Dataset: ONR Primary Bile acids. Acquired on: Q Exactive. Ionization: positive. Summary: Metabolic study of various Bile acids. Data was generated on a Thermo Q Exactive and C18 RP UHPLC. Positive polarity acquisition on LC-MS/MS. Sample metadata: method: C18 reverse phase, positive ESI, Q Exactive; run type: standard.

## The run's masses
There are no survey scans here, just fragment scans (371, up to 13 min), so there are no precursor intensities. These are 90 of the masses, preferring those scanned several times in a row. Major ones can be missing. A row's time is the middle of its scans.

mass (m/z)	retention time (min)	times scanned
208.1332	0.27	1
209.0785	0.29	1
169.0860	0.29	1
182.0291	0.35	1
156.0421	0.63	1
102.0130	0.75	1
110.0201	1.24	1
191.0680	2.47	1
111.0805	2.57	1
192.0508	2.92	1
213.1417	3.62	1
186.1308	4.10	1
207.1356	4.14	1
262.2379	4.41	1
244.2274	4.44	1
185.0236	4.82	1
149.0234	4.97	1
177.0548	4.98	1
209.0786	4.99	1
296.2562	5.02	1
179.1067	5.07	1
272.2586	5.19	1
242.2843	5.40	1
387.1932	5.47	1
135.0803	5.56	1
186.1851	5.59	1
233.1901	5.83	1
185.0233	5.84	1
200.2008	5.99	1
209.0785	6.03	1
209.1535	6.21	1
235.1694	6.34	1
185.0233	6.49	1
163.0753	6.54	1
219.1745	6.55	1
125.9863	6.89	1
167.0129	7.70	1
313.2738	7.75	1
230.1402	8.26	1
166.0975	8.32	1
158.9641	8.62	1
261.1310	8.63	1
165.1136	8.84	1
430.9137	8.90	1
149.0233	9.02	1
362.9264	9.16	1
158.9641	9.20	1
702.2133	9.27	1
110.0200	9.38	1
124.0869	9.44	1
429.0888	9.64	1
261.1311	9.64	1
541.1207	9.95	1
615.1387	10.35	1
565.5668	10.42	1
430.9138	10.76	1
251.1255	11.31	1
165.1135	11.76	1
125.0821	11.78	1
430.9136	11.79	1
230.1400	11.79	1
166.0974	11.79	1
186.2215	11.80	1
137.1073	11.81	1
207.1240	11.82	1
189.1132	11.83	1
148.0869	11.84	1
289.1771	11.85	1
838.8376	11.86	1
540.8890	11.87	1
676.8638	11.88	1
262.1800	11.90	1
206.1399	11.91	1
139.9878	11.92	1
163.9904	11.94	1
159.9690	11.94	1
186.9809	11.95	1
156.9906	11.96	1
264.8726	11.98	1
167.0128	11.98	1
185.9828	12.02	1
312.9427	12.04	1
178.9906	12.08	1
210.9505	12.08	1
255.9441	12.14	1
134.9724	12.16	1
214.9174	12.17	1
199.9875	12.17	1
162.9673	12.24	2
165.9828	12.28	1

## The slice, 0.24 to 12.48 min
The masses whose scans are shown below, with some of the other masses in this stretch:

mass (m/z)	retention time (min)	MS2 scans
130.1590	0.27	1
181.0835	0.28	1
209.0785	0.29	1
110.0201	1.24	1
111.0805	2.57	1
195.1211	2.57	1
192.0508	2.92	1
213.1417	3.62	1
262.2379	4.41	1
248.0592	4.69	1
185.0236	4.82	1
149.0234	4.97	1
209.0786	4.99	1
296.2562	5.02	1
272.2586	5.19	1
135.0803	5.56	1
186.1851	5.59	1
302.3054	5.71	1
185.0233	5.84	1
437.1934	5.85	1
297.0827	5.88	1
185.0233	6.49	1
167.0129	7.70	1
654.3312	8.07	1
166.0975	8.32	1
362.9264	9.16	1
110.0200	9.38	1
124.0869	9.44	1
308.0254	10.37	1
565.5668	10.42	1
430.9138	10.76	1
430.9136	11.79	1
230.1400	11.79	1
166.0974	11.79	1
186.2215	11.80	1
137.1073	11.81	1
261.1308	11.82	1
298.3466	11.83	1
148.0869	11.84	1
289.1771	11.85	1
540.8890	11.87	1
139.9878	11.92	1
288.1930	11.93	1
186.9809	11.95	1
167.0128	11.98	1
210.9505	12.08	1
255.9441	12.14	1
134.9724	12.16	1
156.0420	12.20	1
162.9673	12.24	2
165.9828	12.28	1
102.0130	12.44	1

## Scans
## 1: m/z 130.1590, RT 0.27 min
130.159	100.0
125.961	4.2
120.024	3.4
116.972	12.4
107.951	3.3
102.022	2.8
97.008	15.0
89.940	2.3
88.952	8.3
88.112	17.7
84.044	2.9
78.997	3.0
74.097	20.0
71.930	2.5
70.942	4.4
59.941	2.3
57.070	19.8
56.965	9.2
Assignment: Composition C8H20N+; not identified further.

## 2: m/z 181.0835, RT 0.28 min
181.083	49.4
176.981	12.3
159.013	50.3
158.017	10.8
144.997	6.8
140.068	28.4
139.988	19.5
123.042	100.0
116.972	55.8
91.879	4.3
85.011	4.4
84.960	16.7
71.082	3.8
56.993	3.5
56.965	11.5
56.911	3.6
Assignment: Best ion formula, uncertain: C8H14NaO3+. This spectrum alone may not be enough to confirm it. Much of the strong signal is not assigned to this ion.

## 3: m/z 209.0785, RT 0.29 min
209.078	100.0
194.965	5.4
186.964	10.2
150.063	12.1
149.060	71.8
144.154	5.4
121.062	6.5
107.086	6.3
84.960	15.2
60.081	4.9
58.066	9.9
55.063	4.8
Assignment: Best ion formula, uncertain: C9H14NaO4+.
Assigned peaks: 209.078 C9H14NaO4+ (precursor); 149.060 C9H9O2+; 121.062 C6H10NaO+; 107.086 C8H11+

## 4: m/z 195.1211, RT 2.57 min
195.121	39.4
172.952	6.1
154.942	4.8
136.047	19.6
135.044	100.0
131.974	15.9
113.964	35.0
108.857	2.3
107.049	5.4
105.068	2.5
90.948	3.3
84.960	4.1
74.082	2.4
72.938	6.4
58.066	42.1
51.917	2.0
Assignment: [M]+ of C11H16NO2; best candidate, uncertain: (4-carboxyphenyl)methyl-trimethylazanium, C[N+](C)(C)Cc1ccc(C(=O)O)cc1. The selected precursor is its M+1 isotope peak.

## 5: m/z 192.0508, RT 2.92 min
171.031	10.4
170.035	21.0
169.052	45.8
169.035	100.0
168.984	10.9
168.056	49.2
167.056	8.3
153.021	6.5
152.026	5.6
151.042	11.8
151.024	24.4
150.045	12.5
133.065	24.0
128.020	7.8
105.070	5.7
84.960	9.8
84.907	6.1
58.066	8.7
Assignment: Formula: undetermined. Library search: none.

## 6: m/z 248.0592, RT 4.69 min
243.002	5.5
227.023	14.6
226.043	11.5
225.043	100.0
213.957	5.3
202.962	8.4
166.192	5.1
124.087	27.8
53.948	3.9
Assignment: Likely siloxane background ion.

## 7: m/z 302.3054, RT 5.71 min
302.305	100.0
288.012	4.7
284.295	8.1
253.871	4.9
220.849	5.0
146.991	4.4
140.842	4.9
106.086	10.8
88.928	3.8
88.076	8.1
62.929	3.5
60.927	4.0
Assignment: Composition C18H40NO2+; not identified further.

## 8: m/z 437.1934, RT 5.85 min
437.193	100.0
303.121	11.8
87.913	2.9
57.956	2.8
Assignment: Best ion formula, uncertain: C24H30NaO6+.
Assigned peaks: 437.193 C24H30NaO6+ (precursor); 303.121 C15H20NaO5+
Candidates for C24H30O6 [M+Na]+, with the chance of each: 0.14 Dimethyldibenzylidene sorbitol, Cc1ccc(C2OC3COC(c4ccc(C)c(C)c4)OC3C(C(O)CO)O2)cc1C; 0.03 Eplerenone, COC(=O)C1CC2=CC(=O)CCC2(C)C23OC2CC2(C)C(CCC24CCC(=O)O4)C13; 0.03 CCc1ccc(C2OC3COC(c4ccc(CC)cc4)OC3C(C(O)CO)O2)cc1; 0.80 something else

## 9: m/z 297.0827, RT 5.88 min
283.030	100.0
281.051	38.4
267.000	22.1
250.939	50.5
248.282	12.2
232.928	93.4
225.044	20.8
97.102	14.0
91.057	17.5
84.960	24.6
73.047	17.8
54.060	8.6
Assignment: Probably not a sample metabolite as such: iron adduct ion, FeC10H25O4S+.

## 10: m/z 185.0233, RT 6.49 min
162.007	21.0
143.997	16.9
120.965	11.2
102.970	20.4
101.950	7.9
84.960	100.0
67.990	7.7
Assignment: Likely inorganic or metal-containing ion.

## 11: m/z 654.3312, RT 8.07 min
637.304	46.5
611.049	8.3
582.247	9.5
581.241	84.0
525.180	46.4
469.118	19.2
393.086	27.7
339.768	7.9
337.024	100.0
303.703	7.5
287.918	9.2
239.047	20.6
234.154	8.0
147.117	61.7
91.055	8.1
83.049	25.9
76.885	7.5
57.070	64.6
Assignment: Best ion formula, uncertain: C33H54NO8P2+.
Assigned peaks: 637.304 C33H51O8P2+; 581.241 C29H43O8P2+; 525.180 C25H35O8P2+; 469.118 C21H27O8P2+; 393.086 C15H23O8P2+; 337.024 C11H15O8P2+; 239.047 C11H12O4P+; 147.117 C11H15+; 91.055 C7H7+; 83.049 C5H7O+; 57.070 C4H9+
Candidates for C33H50O8P2 [M+NH4]+, with the chance of each: 0.51 CC(C)(C)c1ccc(OP2(=O)OCC3(CO2)COP(=O)(Oc2ccc(C(C)(C)C)cc2C(C)(C)C)OC3)c(C(C)(C)C)c1; 0.49 something else

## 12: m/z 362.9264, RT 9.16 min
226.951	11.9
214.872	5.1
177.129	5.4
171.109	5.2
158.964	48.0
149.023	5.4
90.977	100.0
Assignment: Likely salt cluster ion.

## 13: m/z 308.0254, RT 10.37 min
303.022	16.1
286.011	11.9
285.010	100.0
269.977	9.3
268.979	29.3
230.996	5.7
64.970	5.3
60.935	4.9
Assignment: Likely siloxane background ion.

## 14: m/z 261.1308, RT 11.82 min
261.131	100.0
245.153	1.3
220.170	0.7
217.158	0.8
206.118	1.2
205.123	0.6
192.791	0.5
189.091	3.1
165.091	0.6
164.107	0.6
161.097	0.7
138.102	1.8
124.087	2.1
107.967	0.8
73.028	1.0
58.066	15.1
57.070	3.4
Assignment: Composition C10H22NaO6+; not identified further. This ion alone may not settle the call.

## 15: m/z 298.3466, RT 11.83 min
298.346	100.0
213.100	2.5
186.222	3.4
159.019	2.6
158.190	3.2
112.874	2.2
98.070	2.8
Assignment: Composition C20H44N+; not identified further.

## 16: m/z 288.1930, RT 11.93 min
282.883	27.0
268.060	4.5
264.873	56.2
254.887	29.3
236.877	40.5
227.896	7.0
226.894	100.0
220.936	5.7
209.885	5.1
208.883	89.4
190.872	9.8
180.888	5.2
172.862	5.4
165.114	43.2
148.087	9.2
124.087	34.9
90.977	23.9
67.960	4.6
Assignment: Likely inorganic or metal-containing ion.

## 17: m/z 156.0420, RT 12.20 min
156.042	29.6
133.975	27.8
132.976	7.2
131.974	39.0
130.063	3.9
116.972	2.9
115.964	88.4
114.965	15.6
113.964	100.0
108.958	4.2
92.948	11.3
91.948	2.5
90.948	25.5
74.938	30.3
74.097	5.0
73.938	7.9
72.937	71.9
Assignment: Likely inorganic or metal-containing ion. This scan alone may not settle the call.

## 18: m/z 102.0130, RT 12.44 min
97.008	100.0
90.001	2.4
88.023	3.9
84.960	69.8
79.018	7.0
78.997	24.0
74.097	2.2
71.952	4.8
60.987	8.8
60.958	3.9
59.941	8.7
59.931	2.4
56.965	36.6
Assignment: Likely inorganic or metal-containing ion.

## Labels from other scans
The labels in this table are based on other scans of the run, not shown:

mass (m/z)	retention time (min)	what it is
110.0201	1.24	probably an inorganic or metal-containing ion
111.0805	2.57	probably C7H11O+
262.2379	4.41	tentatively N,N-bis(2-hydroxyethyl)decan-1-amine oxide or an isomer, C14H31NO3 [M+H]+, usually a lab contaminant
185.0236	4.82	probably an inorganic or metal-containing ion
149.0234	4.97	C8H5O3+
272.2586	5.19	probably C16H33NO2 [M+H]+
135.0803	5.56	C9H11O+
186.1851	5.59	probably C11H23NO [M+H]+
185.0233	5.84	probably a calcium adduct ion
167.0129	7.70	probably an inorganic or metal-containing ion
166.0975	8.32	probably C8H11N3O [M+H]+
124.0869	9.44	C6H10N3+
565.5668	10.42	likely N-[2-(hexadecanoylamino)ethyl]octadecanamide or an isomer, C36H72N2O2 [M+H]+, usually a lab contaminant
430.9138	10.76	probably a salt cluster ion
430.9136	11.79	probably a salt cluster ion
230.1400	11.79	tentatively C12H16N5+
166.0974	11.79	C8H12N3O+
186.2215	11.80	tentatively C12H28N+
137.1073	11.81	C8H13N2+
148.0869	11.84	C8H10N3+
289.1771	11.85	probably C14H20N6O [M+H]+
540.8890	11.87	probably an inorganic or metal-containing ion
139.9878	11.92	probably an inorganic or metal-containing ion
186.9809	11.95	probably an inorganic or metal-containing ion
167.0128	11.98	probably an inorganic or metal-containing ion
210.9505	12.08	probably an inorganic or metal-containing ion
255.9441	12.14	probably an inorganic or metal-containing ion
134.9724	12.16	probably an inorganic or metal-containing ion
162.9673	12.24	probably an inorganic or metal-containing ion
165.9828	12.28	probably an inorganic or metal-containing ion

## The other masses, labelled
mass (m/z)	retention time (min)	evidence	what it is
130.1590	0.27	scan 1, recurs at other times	probably C8H20N+ (perhaps background, or a peak's tail)
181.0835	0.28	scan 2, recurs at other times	tentatively C8H14NaO3+ (the spectrum may be mixed) (perhaps background, or a peak's tail)
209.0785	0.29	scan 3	tentatively C9H14NaO4+
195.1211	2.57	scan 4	perhaps an isotope peak of C11H16NO2+
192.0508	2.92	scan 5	unlabelled
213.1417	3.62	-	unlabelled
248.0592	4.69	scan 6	probably a siloxane background ion
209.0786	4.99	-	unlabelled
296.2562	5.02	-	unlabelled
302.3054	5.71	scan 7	probably C18H40NO2+
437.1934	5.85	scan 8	tentatively C24H30NaO6+
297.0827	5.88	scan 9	probably an iron adduct ion
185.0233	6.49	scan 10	probably an inorganic or metal-containing ion
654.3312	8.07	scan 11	tentatively C33H54NO8P2+
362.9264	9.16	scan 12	probably a salt cluster ion
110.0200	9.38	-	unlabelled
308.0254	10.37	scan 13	probably a siloxane background ion
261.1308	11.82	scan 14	probably C10H22NaO6+
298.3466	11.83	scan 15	probably C20H44N+
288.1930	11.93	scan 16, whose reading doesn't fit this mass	unlabelled
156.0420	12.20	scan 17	probably an inorganic or metal-containing ion
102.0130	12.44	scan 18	probably an inorganic or metal-containing ion